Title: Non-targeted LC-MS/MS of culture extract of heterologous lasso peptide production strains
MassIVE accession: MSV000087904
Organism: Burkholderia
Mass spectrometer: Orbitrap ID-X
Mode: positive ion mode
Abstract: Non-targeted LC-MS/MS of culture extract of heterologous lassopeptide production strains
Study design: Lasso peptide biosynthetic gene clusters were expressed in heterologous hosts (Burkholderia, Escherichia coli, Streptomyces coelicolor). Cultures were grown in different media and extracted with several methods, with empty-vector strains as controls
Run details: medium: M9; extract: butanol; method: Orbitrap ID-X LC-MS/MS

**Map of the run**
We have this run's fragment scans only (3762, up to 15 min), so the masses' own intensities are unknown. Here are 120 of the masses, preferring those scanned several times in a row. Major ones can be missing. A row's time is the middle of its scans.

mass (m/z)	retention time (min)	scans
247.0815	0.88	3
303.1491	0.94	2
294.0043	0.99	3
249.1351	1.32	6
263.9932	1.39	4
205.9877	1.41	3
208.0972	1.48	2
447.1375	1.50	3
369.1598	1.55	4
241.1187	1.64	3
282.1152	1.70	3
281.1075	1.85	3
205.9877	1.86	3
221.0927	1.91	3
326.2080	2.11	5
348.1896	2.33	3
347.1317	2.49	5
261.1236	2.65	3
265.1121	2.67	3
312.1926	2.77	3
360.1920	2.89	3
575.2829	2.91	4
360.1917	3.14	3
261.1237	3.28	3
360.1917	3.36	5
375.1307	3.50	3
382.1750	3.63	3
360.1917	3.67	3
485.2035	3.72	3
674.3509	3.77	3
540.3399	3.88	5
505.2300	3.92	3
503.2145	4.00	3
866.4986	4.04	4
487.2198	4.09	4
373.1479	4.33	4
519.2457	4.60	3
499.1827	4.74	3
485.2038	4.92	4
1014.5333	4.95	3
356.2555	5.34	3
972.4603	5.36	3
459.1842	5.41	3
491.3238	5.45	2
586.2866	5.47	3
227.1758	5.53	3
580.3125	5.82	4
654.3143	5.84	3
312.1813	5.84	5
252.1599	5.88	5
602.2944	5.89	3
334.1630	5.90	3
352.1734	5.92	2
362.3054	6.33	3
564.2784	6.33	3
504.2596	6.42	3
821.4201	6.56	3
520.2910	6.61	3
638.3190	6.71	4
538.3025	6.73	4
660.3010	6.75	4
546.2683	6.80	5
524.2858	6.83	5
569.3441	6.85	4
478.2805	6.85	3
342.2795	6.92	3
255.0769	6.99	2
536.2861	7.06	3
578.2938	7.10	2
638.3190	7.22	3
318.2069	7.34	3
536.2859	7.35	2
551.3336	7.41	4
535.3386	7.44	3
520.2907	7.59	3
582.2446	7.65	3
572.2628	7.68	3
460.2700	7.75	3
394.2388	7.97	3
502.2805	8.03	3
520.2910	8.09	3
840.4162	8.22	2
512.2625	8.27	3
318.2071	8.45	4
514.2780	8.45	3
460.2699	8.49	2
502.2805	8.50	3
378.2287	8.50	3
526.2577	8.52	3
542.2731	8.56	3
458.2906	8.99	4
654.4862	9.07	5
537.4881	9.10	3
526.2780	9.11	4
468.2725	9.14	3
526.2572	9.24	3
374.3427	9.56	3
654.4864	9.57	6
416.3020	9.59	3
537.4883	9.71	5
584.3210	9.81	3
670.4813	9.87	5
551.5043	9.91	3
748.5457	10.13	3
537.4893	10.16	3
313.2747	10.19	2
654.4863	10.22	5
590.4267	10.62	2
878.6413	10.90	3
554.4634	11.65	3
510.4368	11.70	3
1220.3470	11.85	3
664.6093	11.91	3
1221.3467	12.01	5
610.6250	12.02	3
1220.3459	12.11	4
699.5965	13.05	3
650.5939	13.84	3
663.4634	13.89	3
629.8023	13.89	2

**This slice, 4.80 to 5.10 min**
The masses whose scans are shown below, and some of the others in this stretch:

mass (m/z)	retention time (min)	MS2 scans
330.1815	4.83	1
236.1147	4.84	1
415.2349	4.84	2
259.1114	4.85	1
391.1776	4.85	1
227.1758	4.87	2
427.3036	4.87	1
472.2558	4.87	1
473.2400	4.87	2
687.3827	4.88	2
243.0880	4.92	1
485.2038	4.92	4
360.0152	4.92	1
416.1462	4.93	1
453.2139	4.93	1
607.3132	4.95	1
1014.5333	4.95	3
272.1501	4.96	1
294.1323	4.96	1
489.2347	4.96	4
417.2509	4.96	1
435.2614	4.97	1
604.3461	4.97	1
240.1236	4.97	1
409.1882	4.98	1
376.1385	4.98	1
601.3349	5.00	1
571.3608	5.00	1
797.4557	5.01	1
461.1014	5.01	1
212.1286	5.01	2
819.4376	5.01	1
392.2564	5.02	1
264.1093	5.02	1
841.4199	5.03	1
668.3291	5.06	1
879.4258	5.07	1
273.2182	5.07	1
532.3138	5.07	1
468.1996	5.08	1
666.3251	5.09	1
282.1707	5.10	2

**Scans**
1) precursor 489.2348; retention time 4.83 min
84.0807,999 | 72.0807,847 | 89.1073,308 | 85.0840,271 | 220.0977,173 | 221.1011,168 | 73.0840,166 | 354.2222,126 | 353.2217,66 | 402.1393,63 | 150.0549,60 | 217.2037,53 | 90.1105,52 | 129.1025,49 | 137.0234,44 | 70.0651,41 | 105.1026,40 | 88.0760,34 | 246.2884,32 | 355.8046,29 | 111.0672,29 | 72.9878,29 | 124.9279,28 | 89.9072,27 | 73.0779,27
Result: Tentatively Cepaciachelin, NCCCCNC(=O)C(CCCCNC(=O)c1cccc(O)c1O)NC(=O)c1cccc(O)c1O (C24H32N4O7, [M+H]+). Likely class: Benzene and substituted derivatives.
Ranked candidates for C24H32N4O7 [M+H]+:
  70% Cepaciachelin, NCCCCNC(=O)C(CCCCNC(=O)c1cccc(O)c1O)NC(=O)c1cccc(O)c1O
  30% none of these
Peaks:
  70.0651 C4H8N+
  72.0807 C4H10N+
  84.0807 C5H10N+
  89.1073 C4H13N2+
  105.1026 C4H13N2O+
  129.1025 C6H13N2O+
  137.0234 C7H5O3+
  150.0549 C8H8NO2+
  220.0977 C12H14NO3+
  353.2217 C22H29N2O2+

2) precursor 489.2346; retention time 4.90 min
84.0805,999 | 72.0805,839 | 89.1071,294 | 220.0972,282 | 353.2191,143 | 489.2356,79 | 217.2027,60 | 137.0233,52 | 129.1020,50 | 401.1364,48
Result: [M+H]+ of C24H32N4O7, probably Cepaciachelin, NCCCCNC(=O)C(CCCCNC(=O)c1cccc(O)c1O)NC(=O)c1cccc(O)c1O. Likely class: Benzene and substituted derivatives.
Ranked candidates for C24H32N4O7 [M+H]+:
  73% Cepaciachelin, NCCCCNC(=O)C(CCCCNC(=O)c1cccc(O)c1O)NC(=O)c1cccc(O)c1O
  27% none of these
Peaks:
  72.0805 C4H10N+
  84.0805 C5H10N+
  89.1071 C4H13N2+
  129.1020 C6H13N2O+
  137.0233 C7H5O3+
  217.2027 C10H25N4O+
  220.0972 C12H14NO3+
  353.2191 C17H29N4O4+
  489.2356 precursor

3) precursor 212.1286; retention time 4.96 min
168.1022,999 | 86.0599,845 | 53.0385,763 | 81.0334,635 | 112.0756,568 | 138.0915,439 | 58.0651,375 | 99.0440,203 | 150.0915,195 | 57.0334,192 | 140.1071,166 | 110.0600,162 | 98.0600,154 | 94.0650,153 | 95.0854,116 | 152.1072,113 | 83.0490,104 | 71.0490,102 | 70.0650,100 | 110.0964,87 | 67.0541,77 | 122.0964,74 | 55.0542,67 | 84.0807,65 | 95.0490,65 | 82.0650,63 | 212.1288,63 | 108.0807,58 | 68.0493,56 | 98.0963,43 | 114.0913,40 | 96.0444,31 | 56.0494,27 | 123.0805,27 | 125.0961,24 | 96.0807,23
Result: Composition C11H18NO3+; not identified further.
Peaks:
  53.0385 C4H5+
  55.0542 C4H7+
  57.0334 C3H5O+
  58.0651 C3H8N+
  67.0541 C5H7+
  68.0493 C4H6N+
  70.0650 C4H8N+
  71.0490 C4H7O+
  81.0334 C5H5O+
  82.0650 C5H8N+
  83.0490 C5H7O+
  84.0807 C5H10N+
  86.0599 C4H8NO+
  94.0650 C6H8N+
  95.0490 C6H7O+
  95.0854 C7H11+
  98.0600 C5H8NO+
  98.0963 C6H12N+
  99.0440 C5H7O2+
  108.0807 C7H10N+
  110.0600 C6H8NO+
  110.0964 C7H12N+
  112.0756 C6H10NO+
  122.0964 C8H12N+ loss of C3H6O3
  138.0915 C8H12NO+ loss of C3H6O2
  140.1071 C8H14NO+ loss of C3H4O2
  150.0915 C9H12NO+ loss of C2H6O2
  152.1072 C9H14NO+ loss of C2H4O2
  168.1022 C9H14NO2+ loss of C2H4O
  212.1288 precursor

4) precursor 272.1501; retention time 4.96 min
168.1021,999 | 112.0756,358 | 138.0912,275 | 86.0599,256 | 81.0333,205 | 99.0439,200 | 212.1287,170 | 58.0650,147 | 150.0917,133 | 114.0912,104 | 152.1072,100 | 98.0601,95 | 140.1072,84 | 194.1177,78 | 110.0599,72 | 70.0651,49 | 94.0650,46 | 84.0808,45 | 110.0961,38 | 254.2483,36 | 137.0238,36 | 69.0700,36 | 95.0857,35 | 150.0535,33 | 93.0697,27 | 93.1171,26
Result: Composition C13H22NO5+; not identified further.
Peaks:
  58.0650 C3H8N+
  70.0651 C4H8N+
  81.0333 C5H5O+
  84.0808 C5H10N+
  86.0599 C4H8NO+
  94.0650 C6H8N+
  98.0601 C5H8NO+
  99.0439 C5H7O2+
  110.0599 C6H8NO+
  112.0756 C6H10NO+
  114.0912 C6H12NO+
  138.0912 C8H12NO+
  140.1072 C8H14NO+
  150.0917 C9H12NO+
  152.1072 C9H14NO+
  168.1021 C9H14NO2+
  194.1177 C11H16NO2+ loss of C2H6O3
  212.1287 C11H18NO3+ loss of C2H4O2

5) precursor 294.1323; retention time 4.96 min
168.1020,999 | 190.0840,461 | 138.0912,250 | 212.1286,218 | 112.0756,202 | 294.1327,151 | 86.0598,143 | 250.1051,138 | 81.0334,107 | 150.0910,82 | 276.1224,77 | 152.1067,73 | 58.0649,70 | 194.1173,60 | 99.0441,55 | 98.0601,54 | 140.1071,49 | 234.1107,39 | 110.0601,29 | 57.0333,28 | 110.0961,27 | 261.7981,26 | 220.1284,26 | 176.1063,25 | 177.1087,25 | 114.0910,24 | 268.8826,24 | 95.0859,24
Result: Composition C13H21NNaO5+; not identified further. This ion alone may not settle the call.
Peaks:
  58.0649 C3H8N+
  81.0334 C5H5O+
  86.0598 C4H8NO+
  98.0601 C5H8NO+
  99.0441 C5H7O2+
  112.0756 C6H10NO+
  138.0912 C8H12NO+
  140.1071 C8H14NO+
  150.0910 C9H12NO+
  152.1067 C9H14NO+
  168.1020 C9H14NO2+
  190.0840 C9H13NNaO2+
  194.1173 C11H16NO2+
  212.1286 C11H18NO3+ loss of C2H3NaO2
  250.1051 C11H17NNaO4+ loss of C2H4O
  294.1327 precursor

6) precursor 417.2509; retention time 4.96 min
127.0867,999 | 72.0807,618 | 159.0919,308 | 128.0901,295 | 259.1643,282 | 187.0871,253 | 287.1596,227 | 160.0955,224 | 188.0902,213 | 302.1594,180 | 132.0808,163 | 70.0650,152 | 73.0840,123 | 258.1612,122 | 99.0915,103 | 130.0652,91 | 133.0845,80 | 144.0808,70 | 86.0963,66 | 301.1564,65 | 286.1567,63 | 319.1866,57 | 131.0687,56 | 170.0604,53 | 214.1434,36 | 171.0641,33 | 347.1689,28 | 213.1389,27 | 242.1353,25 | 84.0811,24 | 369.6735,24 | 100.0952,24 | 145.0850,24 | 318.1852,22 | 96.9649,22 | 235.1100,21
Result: Likely formula C22H32N4O4 ([M+H]+, ion C22H33N4O4+). This scan alone may not settle the call.
Ranked candidates for C22H32N4O4 [M+H]+:
  10% CC(C)CC(NC(=O)C(N)C(C)C)C(=O)NC(Cc1c[nH]c2ccccc12)C(=O)O
  3% CCC(C)C(NC(=O)C(N)C(C)C)C(=O)NC(Cc1c[nH]c2ccccc12)C(=O)O
  87% none of these
Peaks:
  70.0650 C4H8N+
  72.0807 C4H10N+
  86.0963 C5H12N+
  99.0915 C5H11N2+
  127.0867 C6H11N2O+
  130.0652 C9H8N+
  132.0808 C9H10N+
  144.0808 C10H10N+
  159.0919 C10H11N2+
  170.0604 C11H8NO+
  187.0871 C11H11N2O+
  258.1612 C17H22O2+•
  259.1643 C12H23N2O4+

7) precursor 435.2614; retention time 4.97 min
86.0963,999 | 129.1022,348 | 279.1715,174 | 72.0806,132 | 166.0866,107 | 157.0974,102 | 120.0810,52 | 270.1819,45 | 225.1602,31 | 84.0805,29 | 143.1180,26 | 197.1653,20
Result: Likely formula C22H34N4O5 ([M+H]+, ion C22H35N4O5+). Likely class: Polypeptides.
Ranked candidates for C22H34N4O5 [M+H]+:
  14% CC(C)CC(NC(=O)CNC(=O)C(N)C(C)C)C(=O)NC(Cc1ccccc1)C(=O)O (in silico)
  86% none of these
Peaks:
  72.0806 C4H10N+
  86.0963 C5H12N+
  120.0810 C8H10N+
  129.1022 C6H13N2O+
  157.0974 C7H13N2O2+
  166.0866 C9H12NO2+
  270.1819 C13H24N3O3+

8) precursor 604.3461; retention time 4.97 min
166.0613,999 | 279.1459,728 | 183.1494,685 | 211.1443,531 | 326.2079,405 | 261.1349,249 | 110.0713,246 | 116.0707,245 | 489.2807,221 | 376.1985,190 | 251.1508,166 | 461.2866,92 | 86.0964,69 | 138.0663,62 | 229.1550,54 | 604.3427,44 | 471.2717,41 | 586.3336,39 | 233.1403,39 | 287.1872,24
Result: Likely formula C29H45N7O7 ([M+H]+, ion C29H46N7O7+). Likely class: Polypeptides.
Peaks:
  86.0964 C5H12N+
  110.0713 C5H8N3+
  116.0707 C5H10NO2+
  138.0663 C6H8N3O+
  166.0613 C7H8N3O2+
  183.1494 C10H19N2O+
  211.1443 C11H19N2O2+
  229.1550 C11H21N2O3+
  251.1508 C12H19N4O2+
  261.1349 C13H17N4O2+
  279.1459 C13H19N4O3+
  376.1985 C18H26N5O4+
  461.2866 C23H37N6O4+
  471.2717 C24H35N6O4+
  489.2807 C24H37N6O5+
  604.3427 precursor

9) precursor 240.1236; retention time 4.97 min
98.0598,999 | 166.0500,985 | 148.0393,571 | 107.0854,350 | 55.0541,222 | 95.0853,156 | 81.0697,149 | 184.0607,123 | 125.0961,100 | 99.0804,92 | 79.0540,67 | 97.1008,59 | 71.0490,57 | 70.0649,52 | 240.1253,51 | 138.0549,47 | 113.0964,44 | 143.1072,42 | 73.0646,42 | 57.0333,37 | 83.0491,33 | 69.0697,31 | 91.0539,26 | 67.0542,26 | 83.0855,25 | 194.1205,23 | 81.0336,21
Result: Likely formula C12H17NO4 ([M+H]+, ion C12H18NO4+).
Peaks:
  55.0541 C4H7+
  70.0649 C4H8N+
  71.0490 C4H7O+
  73.0646 C4H9O+
  79.0540 C6H7+
  81.0697 C6H9+
  95.0853 C7H11+
  97.1008 C7H13+
  98.0598 C5H8NO+
  99.0804 C6H11O+
  107.0854 C8H11+
  113.0964 C7H13O+
  125.0961 C8H13O+
  138.0549 C7H8NO2+
  143.1072 C8H15O2+ loss of C4H3NO2
  166.0500 C8H8NO3+ loss of C4H10O
  184.0607 C8H10NO4+ loss of C4H8
  240.1253 precursor

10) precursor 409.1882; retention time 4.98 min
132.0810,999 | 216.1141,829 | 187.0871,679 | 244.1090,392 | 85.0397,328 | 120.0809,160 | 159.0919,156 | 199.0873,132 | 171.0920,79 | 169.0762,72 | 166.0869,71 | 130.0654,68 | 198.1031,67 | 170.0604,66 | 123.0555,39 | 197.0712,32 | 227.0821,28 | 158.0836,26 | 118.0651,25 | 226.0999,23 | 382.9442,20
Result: Composition C22H25N4O4+; not identified further. Likely class: Carboxylic acids and derivatives.
Peaks:
  85.0397 C3H5N2O+
  120.0809 C8H10N+
  130.0654 C9H8N+
  132.0810 C9H10N+
  159.0919 C10H11N2+
  166.0869 C9H12NO2+
  169.0762 C11H9N2+
  170.0604 C11H8NO+
  171.0920 C11H11N2+
  187.0871 C11H11N2O+
  198.1031 C12H12N3+
  199.0873 C12H11N2O+
  244.1090 C13H14N3O2+

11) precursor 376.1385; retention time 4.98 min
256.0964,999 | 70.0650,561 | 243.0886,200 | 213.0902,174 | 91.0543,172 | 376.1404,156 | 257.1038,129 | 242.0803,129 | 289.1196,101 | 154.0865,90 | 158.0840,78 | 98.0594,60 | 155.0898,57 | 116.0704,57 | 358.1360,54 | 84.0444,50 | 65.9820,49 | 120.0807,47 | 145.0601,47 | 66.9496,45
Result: Small ions: 154.0865 C8H12NO2+, 116.0704 C5H10NO2+, 91.0543 C7H7+, 70.0650 C4H8N+. Often a marker: 91.0543 (benzyl or tropylium), 70.0650 (proline immonium); isomers are possible. No formula scored well. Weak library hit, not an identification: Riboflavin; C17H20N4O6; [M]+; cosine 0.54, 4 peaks.

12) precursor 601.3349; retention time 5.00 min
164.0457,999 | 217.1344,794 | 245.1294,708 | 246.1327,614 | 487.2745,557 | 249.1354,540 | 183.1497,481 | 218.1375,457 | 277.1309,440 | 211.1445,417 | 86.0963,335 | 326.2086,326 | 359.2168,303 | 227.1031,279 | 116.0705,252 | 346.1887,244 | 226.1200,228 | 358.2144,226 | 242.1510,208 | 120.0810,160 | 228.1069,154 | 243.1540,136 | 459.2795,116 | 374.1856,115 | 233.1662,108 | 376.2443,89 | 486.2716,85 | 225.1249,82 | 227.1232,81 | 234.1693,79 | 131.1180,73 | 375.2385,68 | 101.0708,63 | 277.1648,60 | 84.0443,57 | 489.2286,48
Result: Tentative composition C30H45N6O7+.
Peaks:
  84.0443 C4H6NO+
  86.0963 C5H12N+
  101.0708 C4H9N2O+
  116.0705 C5H10NO2+
  120.0810 C8H10N+
  131.1180 C6H15N2O+
  164.0457 C7H6N3O2+
  183.1497 C10H19N2O+
  211.1445 C11H19N2O2+
  217.1344 C13H17N2O+
  226.1200 C12H18O4+•
  228.1069 C7H18NO7+
  234.1693 C11H24NO4+
  245.1294 C14H17N2O2+
  246.1327 C11H20NO5+
  249.1354 C12H17N4O2+
  277.1309 C15H19NO4+•
  277.1648 C13H25O6+
  359.2168 C17H31N2O6+
  376.2443 C17H34N3O6+
  486.2716 C25H36N5O5+

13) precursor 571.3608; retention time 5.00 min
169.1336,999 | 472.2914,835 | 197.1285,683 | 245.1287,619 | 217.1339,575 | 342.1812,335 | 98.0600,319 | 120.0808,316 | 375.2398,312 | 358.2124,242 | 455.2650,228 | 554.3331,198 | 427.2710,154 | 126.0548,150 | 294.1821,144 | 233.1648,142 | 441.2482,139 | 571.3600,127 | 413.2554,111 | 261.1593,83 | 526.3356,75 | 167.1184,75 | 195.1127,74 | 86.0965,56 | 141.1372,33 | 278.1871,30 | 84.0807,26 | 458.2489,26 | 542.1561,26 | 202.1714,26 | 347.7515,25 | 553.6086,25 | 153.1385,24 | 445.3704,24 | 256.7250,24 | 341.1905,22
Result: Likely formula C30H46N6O5 ([M+H]+, ion C30H47N6O5+). Likely class: Polypeptides.
Peaks:
  86.0965 C5H12N+
  98.0600 C5H8NO+
  120.0808 C8H10N+
  126.0548 C6H8NO2+
  167.1184 C9H15N2O+
  169.1336 C9H17N2O+
  195.1127 C10H15N2O2+
  197.1285 C10H17N2O2+
  217.1339 C13H17N2O+
  233.1648 C14H21N2O+
  245.1287 C14H17N2O2+
  261.1593 C15H21N2O2+
  294.1821 C15H24N3O3+
  342.1812 C19H24N3O3+
  358.2124 C20H28N3O3+
  375.2398 C20H31N4O3+
  413.2554 C23H33N4O3+
  427.2710 C24H35N4O3+
  441.2482 C24H33N4O4+
  455.2650 C25H35N4O4+
  472.2914 C25H38N5O4+ loss of C5H9NO
  554.3331 C30H44N5O5+ loss of NH3
  571.3600 precursor

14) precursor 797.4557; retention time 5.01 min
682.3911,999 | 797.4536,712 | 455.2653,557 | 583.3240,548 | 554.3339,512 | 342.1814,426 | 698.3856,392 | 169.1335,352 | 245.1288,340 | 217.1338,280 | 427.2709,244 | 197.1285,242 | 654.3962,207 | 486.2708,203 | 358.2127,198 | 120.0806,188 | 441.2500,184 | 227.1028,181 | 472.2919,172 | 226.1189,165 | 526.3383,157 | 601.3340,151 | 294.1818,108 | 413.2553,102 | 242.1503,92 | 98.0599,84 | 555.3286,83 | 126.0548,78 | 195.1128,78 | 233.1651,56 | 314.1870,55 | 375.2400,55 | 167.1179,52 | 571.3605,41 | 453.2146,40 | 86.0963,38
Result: Likely formula C40H60N8O9 ([M+H]+, ion C40H61N8O9+).
Ranked candidates for C40H60N8O9 [M+H]+:
  12% CC(C)CC(NC(=O)C(Cc1ccccc1)NC(=O)C1CCCN1C(=O)C1CCCN1C(=O)C(N)C(C)C)C(=O)NC(CCC(N)=O)C(=O)N1CCCC1C(=O)O
  88% none of these
Peaks:
  98.0599 C5H8NO+
  120.0806 C8H10N+
  126.0548 C6H8NO2+
  167.1179 C9H15N2O+
  169.1335 C9H17N2O+
  195.1128 C10H15N2O2+
  197.1285 C10H17N2O2+
  217.1338 C13H17N2O+
  226.1189 C10H16N3O3+
  227.1028 C10H15N2O4+
  233.1651 C14H21N2O+
  242.1503 C11H20N3O3+
  245.1288 C14H17N2O2+
  294.1818 C15H24N3O3+
  314.1870 C18H24N3O2+
  342.1814 C19H24N3O3+
  358.2127 C20H28N3O3+
  375.2400 C20H31N4O3+
  413.2553 C23H33N4O3+
  427.2709 C24H35N4O3+
  583.3240 C30H43N6O6+
  601.3340 C30H45N6O7+
  654.3962 C34H52N7O6+
  682.3911 C35H52N7O7+
  698.3856 C35H52N7O8+ loss of C5H9NO
  797.4536 precursor

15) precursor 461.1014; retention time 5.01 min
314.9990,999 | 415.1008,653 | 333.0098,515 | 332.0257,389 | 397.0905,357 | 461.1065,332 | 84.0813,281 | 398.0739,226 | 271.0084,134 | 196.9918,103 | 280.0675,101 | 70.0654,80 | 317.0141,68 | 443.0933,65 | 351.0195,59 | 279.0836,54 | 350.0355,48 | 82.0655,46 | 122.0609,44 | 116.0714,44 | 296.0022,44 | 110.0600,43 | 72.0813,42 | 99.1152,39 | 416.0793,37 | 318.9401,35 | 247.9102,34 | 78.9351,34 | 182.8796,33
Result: Small ions: 84.0813 C5H10N+, 70.0654 C4H8N+. Often a marker: 84.0813 (lysine or pipecolate immonium); isomers are possible. No formula scored well. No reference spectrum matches.

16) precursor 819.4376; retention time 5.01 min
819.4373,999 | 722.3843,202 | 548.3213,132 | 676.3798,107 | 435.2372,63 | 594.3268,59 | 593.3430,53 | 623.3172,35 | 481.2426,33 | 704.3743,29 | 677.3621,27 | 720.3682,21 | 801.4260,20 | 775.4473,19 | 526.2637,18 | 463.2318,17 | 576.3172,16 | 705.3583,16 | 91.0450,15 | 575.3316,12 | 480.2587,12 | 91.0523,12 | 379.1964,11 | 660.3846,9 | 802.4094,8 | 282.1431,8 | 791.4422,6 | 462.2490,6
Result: Elutes with scan 14, and together they fit one molecule, C40H60N8O9, as [M+H]+ there and [M+Na]+ here. So this ion is probably C40H60N8NaO9+.
Peaks:
  720.3682 C35H51N7NaO8+ loss of C5H9NO
  722.3843 C35H53N7NaO8+ loss of C5H7NO
  775.4473 C39H60N8NaO7+ loss of CO2
  801.4260 C40H58N8NaO8+ loss of H2O
  802.4094 C40H57N7NaO9+ loss of NH3
  819.4373 precursor

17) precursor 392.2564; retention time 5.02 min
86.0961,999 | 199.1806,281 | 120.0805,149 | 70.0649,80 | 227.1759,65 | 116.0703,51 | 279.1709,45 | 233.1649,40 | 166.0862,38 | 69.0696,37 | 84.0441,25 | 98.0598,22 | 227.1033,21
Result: Tentatively Leu-Leu-Phe, CC(C)CC(N)C(=O)NC(CC(C)C)C(=O)NC(Cc1ccccc1)C(=O)O or a related isomer (C21H33N3O4, [M+H]+). Likely class: Polypeptides.
Ranked candidates for C21H33N3O4 [M+H]+:
  21% Leu-Leu-Phe, CC(C)CC(N)C(=O)NC(CC(C)C)C(=O)NC(Cc1ccccc1)C(=O)O
  5% Ile-Leu-Phe, CCC(C)C(N)C(=O)NC(CC(C)C)C(=O)NC(Cc1ccccc1)C(=O)O
  5% Leu-Ile-Phe, CCC(C)C(NC(=O)C(N)CC(C)C)C(=O)NC(Cc1ccccc1)C(=O)O
  4% Ile-Ile-Phe, CCC(C)C(N)C(=O)NC(C(=O)NC(Cc1ccccc1)C(=O)O)C(C)CC
  65% none of these
Peaks:
  70.0649 C4H8N+
  86.0961 C5H12N+
  116.0703 C5H10NO2+
  120.0805 C8H10N+
  199.1806 C11H23N2O+
  227.1759 C12H23N2O2+
  279.1709 C15H23N2O3+

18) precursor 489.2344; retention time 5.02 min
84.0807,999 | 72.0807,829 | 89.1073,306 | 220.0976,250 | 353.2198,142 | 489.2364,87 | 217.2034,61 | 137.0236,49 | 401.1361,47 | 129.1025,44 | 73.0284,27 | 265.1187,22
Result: [M+H]+ of C24H32N4O7, probably Cepaciachelin, NCCCCNC(=O)C(CCCCNC(=O)c1cccc(O)c1O)NC(=O)c1cccc(O)c1O. Likely class: Benzene and substituted derivatives.
Ranked candidates for C24H32N4O7 [M+H]+:
  73% Cepaciachelin, NCCCCNC(=O)C(CCCCNC(=O)c1cccc(O)c1O)NC(=O)c1cccc(O)c1O
  27% none of these
Peaks:
  72.0807 C4H10N+
  84.0807 C5H10N+
  89.1073 C4H13N2+
  129.1025 C6H13N2O+
  137.0236 C7H5O3+
  220.0976 C12H14NO3+
  489.2364 precursor

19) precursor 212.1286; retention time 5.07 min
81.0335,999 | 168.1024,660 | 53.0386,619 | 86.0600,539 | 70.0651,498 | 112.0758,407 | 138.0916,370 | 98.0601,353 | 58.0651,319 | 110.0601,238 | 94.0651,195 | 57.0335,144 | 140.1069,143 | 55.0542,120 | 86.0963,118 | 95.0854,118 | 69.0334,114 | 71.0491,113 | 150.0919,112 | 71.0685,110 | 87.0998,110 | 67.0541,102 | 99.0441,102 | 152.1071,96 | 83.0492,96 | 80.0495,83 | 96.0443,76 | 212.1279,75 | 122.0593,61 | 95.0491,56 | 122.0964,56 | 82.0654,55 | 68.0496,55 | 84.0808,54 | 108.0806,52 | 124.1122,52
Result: Likely formula C11H17NO3 ([M+H]+, ion C11H18NO3+).
Peaks:
  53.0386 C4H5+
  55.0542 C4H7+
  57.0335 C3H5O+
  58.0651 C3H8N+
  67.0541 C5H7+
  68.0496 C4H6N+
  69.0334 C4H5O+
  70.0651 C4H8N+
  71.0491 C4H7O+
  80.0495 C5H6N+
  81.0335 C5H5O+
  82.0654 C5H8N+
  83.0492 C5H7O+
  84.0808 C5H10N+
  86.0600 C4H8NO+
  86.0963 C5H12N+
  94.0651 C6H8N+
  95.0491 C6H7O+
  95.0854 C7H11+
  96.0443 C5H6NO+
  98.0601 C5H8NO+
  99.0441 C5H7O2+
  108.0806 C7H10N+
  110.0601 C6H8NO+
  112.0758 C6H10NO+
  122.0593 C7H8NO+ loss of C4H10O2
  122.0964 C8H12N+ loss of C3H6O3
  124.1122 C8H14N+ loss of C3H4O3
  138.0916 C8H12NO+ loss of C3H6O2
  140.1069 C8H14NO+ loss of C3H4O2
  150.0919 C9H12NO+ loss of C2H6O2
  152.1071 C9H14NO+ loss of C2H4O2
  168.1024 C9H14NO2+ loss of C2H4O
  212.1279 precursor

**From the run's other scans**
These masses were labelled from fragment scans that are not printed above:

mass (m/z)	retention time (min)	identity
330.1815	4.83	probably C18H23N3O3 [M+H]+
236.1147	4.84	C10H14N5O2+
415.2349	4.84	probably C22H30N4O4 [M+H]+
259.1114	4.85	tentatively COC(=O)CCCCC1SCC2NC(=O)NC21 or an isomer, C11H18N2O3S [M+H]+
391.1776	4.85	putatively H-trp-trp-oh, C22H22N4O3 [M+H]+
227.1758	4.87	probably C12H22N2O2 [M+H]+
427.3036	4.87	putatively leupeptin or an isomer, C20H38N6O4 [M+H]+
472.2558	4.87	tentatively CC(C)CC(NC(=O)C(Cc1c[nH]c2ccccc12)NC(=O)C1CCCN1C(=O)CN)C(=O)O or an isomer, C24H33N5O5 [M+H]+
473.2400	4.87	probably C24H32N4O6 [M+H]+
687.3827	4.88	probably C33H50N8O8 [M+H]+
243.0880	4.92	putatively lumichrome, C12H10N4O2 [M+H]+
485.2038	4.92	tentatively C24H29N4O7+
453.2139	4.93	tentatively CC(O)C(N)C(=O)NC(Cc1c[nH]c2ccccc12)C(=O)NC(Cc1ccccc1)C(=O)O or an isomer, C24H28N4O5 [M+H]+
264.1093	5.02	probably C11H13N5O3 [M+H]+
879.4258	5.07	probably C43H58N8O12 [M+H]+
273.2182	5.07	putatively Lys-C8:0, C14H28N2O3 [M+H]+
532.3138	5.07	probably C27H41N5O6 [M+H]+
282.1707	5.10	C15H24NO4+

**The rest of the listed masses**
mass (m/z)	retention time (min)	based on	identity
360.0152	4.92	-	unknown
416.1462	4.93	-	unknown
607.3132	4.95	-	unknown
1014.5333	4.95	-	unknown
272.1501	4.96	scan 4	C13H22NO5+
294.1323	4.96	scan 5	probably C13H21NNaO5+
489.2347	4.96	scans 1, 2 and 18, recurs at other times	likely Cepaciachelin, C24H32N4O7 [M+H]+ (perhaps background, or a peak's tail)
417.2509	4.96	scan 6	probably C22H32N4O4 [M+H]+
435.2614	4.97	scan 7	probably C22H34N4O5 [M+H]+
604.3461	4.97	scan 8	probably C29H45N7O7 [M+H]+
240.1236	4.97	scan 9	probably C12H17NO4 [M+H]+
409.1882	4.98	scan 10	C22H25N4O4+
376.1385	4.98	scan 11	unknown
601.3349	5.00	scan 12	tentatively C30H45N6O7+
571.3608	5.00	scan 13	probably C30H46N6O5 [M+H]+
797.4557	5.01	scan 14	probably C40H60N8O9 [M+H]+
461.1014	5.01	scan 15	unknown
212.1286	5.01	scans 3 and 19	probably C11H17NO3 [M+H]+
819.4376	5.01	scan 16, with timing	probably [M+Na]+ of the molecule that gives 797.4557 (C40H60N8O9)
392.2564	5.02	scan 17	tentatively Leu-Leu-Phe or an isomer, C21H33N3O4 [M+H]+
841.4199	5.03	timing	probably [M+2Na-H]+ of the molecule that gives 797.4557 (C40H60N8O9)
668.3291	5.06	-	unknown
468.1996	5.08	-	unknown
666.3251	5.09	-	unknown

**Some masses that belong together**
- At 5.01 min, 3 masses probably come from one molecule, C40H60N8O9: 797.4557 [M+H]+, 819.4376 [M+Na]+ and 841.4199 [M+2Na-H]+.